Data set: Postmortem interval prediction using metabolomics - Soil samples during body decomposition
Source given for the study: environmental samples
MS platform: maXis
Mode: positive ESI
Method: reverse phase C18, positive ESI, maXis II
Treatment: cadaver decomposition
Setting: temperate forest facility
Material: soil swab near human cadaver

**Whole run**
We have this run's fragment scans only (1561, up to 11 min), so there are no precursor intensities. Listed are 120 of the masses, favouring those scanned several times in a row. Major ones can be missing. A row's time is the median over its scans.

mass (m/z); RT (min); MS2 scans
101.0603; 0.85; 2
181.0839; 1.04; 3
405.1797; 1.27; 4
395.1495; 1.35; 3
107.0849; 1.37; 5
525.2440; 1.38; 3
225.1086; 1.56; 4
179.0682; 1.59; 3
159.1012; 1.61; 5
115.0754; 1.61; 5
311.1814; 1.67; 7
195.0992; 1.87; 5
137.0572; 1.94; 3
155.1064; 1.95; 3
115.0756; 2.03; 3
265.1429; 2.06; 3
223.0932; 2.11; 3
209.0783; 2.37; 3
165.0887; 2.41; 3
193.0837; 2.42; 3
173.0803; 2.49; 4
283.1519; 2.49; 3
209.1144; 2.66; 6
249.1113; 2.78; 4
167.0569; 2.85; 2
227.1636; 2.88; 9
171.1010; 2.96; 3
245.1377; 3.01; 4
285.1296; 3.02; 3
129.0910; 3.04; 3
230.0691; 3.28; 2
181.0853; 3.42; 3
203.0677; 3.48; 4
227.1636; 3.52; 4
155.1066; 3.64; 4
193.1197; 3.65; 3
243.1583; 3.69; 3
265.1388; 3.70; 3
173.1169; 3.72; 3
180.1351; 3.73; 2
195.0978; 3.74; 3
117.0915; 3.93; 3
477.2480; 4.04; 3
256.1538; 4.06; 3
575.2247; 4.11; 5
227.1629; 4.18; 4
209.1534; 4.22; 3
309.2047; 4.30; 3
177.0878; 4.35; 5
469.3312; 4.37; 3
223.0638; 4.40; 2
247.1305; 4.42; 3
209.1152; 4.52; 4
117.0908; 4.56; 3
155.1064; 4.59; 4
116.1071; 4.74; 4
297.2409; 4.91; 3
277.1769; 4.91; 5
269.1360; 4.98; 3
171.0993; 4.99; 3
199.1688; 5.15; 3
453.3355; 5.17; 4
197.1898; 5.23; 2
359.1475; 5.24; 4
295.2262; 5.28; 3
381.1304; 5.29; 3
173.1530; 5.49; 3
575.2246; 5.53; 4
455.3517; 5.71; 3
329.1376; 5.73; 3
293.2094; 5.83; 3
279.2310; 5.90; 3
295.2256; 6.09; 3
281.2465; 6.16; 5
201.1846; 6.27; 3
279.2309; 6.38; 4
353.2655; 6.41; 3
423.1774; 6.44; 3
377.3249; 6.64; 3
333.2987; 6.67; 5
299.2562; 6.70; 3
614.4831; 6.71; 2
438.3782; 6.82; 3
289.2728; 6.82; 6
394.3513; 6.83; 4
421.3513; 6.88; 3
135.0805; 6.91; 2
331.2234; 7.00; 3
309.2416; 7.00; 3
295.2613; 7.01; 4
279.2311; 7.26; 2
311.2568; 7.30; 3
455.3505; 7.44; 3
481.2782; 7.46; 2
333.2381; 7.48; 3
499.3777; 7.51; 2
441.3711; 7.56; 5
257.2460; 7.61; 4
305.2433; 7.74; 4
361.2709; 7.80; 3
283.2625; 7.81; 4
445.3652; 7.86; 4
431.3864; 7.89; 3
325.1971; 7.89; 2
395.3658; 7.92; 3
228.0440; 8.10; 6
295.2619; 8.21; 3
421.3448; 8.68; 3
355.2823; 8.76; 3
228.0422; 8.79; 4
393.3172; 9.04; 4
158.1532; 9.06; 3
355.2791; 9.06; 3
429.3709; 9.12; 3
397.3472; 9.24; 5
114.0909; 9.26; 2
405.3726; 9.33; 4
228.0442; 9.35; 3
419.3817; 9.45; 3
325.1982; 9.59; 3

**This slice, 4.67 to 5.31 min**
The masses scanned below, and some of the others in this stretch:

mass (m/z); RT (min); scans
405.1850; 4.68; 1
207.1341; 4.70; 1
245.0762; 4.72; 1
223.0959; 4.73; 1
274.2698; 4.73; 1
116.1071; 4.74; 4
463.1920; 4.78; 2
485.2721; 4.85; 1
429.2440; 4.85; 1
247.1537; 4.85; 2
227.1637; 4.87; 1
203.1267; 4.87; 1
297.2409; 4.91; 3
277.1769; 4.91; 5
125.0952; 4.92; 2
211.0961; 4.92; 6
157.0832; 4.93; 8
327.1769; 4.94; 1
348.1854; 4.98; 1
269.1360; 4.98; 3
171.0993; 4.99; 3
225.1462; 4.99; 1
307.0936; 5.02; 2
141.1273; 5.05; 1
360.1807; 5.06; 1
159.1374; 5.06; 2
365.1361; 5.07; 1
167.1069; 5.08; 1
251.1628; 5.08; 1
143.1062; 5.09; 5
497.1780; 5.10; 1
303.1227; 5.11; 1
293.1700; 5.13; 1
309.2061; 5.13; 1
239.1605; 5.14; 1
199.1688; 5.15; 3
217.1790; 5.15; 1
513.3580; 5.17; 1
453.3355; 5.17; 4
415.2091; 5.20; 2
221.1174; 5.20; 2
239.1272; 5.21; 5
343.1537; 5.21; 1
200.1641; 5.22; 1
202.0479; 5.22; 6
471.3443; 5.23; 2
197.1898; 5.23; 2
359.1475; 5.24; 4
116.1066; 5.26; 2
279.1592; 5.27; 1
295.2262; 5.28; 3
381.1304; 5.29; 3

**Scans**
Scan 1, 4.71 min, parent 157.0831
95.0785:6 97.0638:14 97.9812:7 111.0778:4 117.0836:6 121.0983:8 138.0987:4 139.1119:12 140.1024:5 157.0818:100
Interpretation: Losses from the precursor: CH2O2 to 111.0778.

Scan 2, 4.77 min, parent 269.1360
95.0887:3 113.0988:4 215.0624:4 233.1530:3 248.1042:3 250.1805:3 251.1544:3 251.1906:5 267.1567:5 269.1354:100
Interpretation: Ion formula C12H22NaO5+; adduct and structure open. This ion alone may not settle the call.

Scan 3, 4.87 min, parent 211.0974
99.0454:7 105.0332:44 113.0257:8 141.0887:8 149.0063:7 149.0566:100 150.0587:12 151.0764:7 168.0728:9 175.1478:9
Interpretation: Ion formula C11H15O4+; adduct and structure open. A better scan would help confirm this. Some main peaks are unassigned, so the spectrum may be mixed.

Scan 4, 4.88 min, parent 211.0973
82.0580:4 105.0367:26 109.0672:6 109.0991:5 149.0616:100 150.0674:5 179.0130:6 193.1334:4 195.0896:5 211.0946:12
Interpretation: Ion formula C11H15O4+; adduct and structure open. A better scan would help confirm this. Some main peaks are unassigned, so the spectrum may be mixed.

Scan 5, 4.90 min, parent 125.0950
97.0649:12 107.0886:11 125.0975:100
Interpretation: Losses from the precursor: C2H4 to 97.0649. Likely formula C8H12O ([M+H]+, ion C8H13O+).

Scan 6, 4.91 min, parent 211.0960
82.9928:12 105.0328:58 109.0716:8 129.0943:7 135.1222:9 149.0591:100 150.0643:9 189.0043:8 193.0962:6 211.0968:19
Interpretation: [M+H]+ of C11H14O4, probably 2-(2-Hydroxyethoxy)ethyl benzoate, O=C(OCCOCCO)c1ccccc1. A better scan would help confirm this.
Chance of each structure for C11H14O4 [M+H]+:
- 2-(2-Hydroxyethoxy)ethyl benzoate, O=C(OCCOCCO)c1ccccc1: 0.76
- something else: 0.24

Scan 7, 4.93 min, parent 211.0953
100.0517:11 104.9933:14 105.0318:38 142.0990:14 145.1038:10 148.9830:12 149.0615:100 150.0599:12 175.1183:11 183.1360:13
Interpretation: [M+H]+ of C11H14O4, probably 2-(2-Hydroxyethoxy)ethyl benzoate, O=C(OCCOCCO)c1ccccc1. Likely class: Benzene and substituted derivatives. A better scan would help confirm this.
Chance of each structure for C11H14O4 [M+H]+:
- 2-(2-Hydroxyethoxy)ethyl benzoate, O=C(OCCOCCO)c1ccccc1: 0.74
- something else: 0.26

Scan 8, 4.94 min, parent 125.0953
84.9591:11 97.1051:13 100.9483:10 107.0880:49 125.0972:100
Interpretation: Likely formula C8H12O ([M+H]+, ion C8H13O+).

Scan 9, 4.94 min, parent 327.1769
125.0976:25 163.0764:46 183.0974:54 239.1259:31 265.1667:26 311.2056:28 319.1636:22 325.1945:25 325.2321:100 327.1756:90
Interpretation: Small ions: 125.0976 C8H13O+.

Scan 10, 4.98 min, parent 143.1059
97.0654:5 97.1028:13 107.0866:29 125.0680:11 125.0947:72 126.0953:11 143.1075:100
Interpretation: Likely formula C8H14O2 ([M+H]+, ion C8H15O2+). Likely class: Lactones.
Chance of each structure for C8H14O2 [M+H]+:
- CCCC1CCCC(=O)O1: 0.21
- gamma-Octanolactone, CCCCC1CCC(=O)O1: 0.12
- something else: 0.67

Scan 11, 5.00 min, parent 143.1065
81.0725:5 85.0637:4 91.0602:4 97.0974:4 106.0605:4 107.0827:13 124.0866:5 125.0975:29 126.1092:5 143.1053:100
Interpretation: Likely formula C8H14O2 ([M+H]+, ion C8H15O2+). Likely class: Lactones. A better scan would help confirm this.
Chance of each structure for C8H14O2 [M+H]+:
- CCCC1CCCC(=O)O1: 0.34
- gamma-Octanolactone, CCCCC1CCC(=O)O1: 0.11
- something else: 0.55

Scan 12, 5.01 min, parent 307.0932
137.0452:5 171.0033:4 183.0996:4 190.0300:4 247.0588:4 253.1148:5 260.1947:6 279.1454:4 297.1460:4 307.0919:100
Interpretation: Ion formula probably C17H16NaO4+. This ion alone may not settle the call.

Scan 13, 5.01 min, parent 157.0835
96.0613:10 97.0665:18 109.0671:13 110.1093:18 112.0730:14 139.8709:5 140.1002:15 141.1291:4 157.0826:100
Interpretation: Not annotated.

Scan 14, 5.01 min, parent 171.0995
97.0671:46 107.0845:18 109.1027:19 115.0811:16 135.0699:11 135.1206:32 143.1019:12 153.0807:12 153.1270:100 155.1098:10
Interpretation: Losses from the precursor: CH2O2 + H2O to 107.0845.

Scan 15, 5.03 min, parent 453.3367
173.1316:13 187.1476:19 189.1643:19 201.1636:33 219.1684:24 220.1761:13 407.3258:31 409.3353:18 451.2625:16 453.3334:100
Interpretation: Ion formula probably C30H45O3+.

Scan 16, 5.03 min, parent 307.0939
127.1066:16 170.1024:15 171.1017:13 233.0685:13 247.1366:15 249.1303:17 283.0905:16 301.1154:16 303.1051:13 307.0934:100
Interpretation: Ion formula probably C17H16NaO4+. This ion alone may not settle the call.

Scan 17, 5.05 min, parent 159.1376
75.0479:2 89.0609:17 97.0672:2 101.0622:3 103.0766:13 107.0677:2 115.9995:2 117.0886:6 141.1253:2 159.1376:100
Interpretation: Losses from the precursor: C4H8 to 103.0766. Likely formula C9H18O2 ([M+H]+, ion C9H19O2+). A better scan would help confirm this.
Chance of each structure for C9H18O2 [M+H]+:
- 7-methyloctanoic acid, CC(C)CCCCCC(=O)O: 0.09
- Perlargonic acid, CCCCCCCCC(=O)O: 0.06
- 4-Methyl-octanoic Acid, CCCCC(C)CCC(=O)O: 0.05
- 2-methyloctanoic acid, CCCCCCC(C)C(=O)O: 0.04
- 6-methyloctanoic acid, CCC(C)CCCCC(=O)O: 0.03
- something else: 0.73

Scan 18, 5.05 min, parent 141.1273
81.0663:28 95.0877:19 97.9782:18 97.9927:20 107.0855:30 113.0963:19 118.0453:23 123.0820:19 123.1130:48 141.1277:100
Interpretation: Losses from the precursor: C2H4 to 113.0963. Likely formula C9H16O ([M+H]+, ion C9H17O+).

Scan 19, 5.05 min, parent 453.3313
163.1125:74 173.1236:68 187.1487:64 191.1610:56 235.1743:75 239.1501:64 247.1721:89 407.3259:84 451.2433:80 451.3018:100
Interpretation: Losses from the precursor: CH2O2 to 407.3259. Ion formula probably C30H45O3+. A better scan would help confirm this. Some main peaks are unassigned, so the spectrum may be mixed.

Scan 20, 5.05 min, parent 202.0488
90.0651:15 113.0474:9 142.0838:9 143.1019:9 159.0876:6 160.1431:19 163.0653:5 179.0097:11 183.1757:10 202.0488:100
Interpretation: Unknown.

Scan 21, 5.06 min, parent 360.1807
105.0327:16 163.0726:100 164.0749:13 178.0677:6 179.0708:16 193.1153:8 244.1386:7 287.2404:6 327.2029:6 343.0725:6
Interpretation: Ion formula probably C20H26NO5+. Some main peaks are unassigned, so the spectrum may be mixed.

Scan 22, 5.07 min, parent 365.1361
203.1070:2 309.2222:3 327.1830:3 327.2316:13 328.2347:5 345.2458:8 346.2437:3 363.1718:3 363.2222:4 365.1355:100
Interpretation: Ion formula probably C20H22NaO5+. This ion alone may not settle the call.

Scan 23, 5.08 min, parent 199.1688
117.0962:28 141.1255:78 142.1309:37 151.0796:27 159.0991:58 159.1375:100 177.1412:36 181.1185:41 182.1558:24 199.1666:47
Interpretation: Ion formula C12H23O2+; adduct and structure open. Some main peaks are unassigned, so the spectrum may be mixed.

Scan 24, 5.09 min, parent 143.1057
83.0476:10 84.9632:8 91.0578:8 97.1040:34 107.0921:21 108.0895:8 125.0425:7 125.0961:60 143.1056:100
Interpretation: Losses from the precursor: H2O to 125.0961. Likely formula C8H14O2 ([M+H]+, ion C8H15O2+).

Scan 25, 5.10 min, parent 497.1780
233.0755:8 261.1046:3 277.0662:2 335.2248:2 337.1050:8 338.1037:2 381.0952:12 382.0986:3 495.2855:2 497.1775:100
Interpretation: Likely formula C25H30O9 ([M+Na]+, ion C25H30NaO9+). Likely class: Benzene and substituted derivatives. A better scan would help confirm this.

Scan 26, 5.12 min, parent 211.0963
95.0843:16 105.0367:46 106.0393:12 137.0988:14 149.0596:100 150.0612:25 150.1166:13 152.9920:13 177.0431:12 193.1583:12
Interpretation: Ion formula probably C11H15O4+. A better scan would help confirm this.

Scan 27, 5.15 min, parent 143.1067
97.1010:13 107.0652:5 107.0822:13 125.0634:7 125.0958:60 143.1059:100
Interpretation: Likely formula C8H14O2 ([M+H]+, ion C8H15O2+).
Chance of each structure for C8H14O2 [M+H]+:
- gamma-Octanolactone, CCCCC1CCC(=O)O1: 0.10
- CCCC1CCCC(=O)O1: 0.08
- something else: 0.82

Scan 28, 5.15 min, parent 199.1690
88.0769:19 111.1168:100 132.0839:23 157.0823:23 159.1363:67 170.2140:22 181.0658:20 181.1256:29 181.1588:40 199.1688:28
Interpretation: Losses from the precursor: H2O to 181.1588. Likely formula C12H22O2 ([M+H]+, ion C12H23O2+).

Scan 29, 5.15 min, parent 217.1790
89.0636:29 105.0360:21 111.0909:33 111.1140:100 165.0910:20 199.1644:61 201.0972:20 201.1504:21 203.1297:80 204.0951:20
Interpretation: Ion formula probably C12H25O3+. This ion alone may not settle the call. Some main peaks are unassigned, so the spectrum may be mixed.

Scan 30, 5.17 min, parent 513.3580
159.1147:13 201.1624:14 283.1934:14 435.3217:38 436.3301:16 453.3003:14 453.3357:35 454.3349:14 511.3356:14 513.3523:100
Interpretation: Losses from the precursor: C2H4O2 to 453.3357. Ion formula probably C32H49O5+.

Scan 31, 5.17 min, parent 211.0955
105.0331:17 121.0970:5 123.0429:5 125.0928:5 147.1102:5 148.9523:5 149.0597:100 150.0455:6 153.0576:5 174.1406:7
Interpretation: Ion formula probably C11H15O4+.
Chance of each structure for C11H14O4 [M+H]+:
- 2-(2-Hydroxyethoxy)ethyl benzoate, O=C(OCCOCCO)c1ccccc1: 0.14
- something else: 0.86

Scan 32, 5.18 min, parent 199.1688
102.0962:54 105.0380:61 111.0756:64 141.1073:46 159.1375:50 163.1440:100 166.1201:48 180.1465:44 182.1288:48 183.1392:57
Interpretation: Ion formula probably C12H23O2+.

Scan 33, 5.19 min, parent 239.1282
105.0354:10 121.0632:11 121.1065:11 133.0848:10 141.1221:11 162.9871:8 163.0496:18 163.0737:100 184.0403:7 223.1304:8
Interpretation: Ranked ion formulas (unconfirmed): C13H19O4+, score 0.22.

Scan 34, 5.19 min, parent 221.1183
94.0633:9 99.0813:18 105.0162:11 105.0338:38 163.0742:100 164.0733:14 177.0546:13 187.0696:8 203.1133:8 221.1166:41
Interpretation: Ion formula C13H17O3+; adduct and structure open.

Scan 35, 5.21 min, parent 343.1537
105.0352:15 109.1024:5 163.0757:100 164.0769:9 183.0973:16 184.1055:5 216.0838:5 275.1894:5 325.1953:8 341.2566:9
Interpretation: Tentatively Di(propylene glycol) dibenzoate, CC(COCC(C)OC(=O)c1ccccc1)OC(=O)c1ccccc1 (C20H22O5, [M+H]+).
Chance of each structure for C20H22O5 [M+H]+:
- Di(propylene glycol) dibenzoate, CC(COCC(C)OC(=O)c1ccccc1)OC(=O)c1ccccc1: 0.62
- 2-(2-benzoyloxypropoxy)propyl benzoate, CC(COC(=O)c1ccccc1)OCC(C)OC(=O)c1ccccc1: 0.06
- something else: 0.32

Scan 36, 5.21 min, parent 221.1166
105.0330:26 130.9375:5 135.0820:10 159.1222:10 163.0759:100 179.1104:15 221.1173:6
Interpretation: Ion formula probably C13H17O3+.

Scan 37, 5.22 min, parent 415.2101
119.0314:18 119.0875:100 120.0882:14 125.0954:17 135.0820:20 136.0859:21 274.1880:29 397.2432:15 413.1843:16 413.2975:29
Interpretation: Ion formula probably C24H32ClN2O2+. A better scan would help confirm this. Some main peaks are unassigned, so the spectrum may be mixed.

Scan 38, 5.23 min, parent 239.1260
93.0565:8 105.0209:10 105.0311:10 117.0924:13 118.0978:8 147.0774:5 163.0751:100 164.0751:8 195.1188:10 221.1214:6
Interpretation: Likely formula C13H18O4 ([M+H]+, ion C13H19O4+). Likely class: Benzene and substituted derivatives. A better scan would help confirm this.
Chance of each structure for C13H18O4 [M+H]+:
- 1-(2-hydroxypropoxy)propan-2-yl benzoate, CC(O)COCC(C)OC(=O)c1ccccc1: 0.29
- 1-(1-hydroxypropan-2-yloxy)propan-2-yl benzoate, CC(CO)OCC(C)OC(=O)c1ccccc1: 0.06
- something else: 0.65

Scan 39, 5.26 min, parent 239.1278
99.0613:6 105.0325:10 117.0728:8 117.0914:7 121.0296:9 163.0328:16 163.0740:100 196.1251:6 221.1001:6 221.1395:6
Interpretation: Likely formula C13H18O4 ([M+H]+, ion C13H19O4+). Likely class: Benzene and substituted derivatives. A better scan would help confirm this.

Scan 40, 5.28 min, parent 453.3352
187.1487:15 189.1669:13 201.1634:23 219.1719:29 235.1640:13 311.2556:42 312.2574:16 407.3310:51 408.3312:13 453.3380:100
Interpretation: Ion formula C30H45O3+; adduct and structure open.

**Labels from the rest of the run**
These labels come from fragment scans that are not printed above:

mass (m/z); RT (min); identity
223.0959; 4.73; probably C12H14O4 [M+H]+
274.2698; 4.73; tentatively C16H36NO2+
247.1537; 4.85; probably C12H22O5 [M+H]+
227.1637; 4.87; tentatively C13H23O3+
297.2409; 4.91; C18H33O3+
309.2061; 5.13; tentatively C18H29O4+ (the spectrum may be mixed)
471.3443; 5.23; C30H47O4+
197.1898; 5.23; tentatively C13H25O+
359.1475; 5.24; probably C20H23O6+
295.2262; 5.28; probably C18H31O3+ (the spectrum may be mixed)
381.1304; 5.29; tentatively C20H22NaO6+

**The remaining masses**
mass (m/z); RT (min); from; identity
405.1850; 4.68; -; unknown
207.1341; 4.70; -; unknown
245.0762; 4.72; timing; probably [M+Na]+ of the molecule that gives 223.0959 (C12H14O4)
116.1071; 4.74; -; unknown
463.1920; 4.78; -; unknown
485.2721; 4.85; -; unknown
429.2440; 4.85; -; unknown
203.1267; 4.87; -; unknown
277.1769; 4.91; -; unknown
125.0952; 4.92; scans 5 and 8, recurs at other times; probably C8H12O [M+H]+ (perhaps background, or a peak's tail)
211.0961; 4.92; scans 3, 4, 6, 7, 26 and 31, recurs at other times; likely 2-(2-Hydroxyethoxy)ethyl benzoate, C11H14O4 [M+H]+, usually a lab contaminant (perhaps background, or a peak's tail)
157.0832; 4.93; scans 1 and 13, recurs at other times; unknown (perhaps background, or a peak's tail)
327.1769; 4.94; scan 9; unknown
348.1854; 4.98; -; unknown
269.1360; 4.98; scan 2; probably C12H22NaO5+
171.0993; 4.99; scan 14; unknown
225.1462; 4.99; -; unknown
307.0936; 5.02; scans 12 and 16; tentatively C17H16NaO4+
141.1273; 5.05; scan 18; probably C9H16O [M+H]+
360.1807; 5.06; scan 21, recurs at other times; tentatively C20H26NO5+ (the spectrum may be mixed) (perhaps background, or a peak's tail)
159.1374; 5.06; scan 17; probably C9H18O2 [M+H]+
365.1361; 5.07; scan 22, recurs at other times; tentatively C20H22NaO5+ (perhaps background, or a peak's tail)
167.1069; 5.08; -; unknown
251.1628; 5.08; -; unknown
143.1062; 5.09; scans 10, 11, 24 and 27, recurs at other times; probably C8H14O2 [M+H]+ (perhaps background, or a peak's tail)
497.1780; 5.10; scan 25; probably C25H30O9 [M+Na]+
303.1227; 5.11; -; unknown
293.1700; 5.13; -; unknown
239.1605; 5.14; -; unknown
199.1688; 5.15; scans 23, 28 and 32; probably C12H22O2 [M+H]+
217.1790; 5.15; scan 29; tentatively C12H25O3+ (the spectrum may be mixed)
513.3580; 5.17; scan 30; tentatively C32H49O5+
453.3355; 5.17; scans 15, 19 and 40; tentatively C30H45O3+
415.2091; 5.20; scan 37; tentatively C24H32ClN2O2+ (the spectrum may be mixed)
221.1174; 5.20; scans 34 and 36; C13H17O3+
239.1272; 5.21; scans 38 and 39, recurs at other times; probably C13H18O4 [M+H]+ (perhaps background, or a peak's tail)
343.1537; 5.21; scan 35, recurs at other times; tentatively Di(propylene glycol) dibenzoate, C20H22O5 [M+H]+, usually a lab contaminant (perhaps background, or a peak's tail)
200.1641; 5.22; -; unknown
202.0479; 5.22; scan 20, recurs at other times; unknown (perhaps background, or a peak's tail)
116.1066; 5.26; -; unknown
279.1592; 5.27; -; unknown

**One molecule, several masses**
- At 4.73 min, 2 masses probably come from one molecule, C12H14O4: 223.0959 [M+H]+ and 245.0762 [M+Na]+.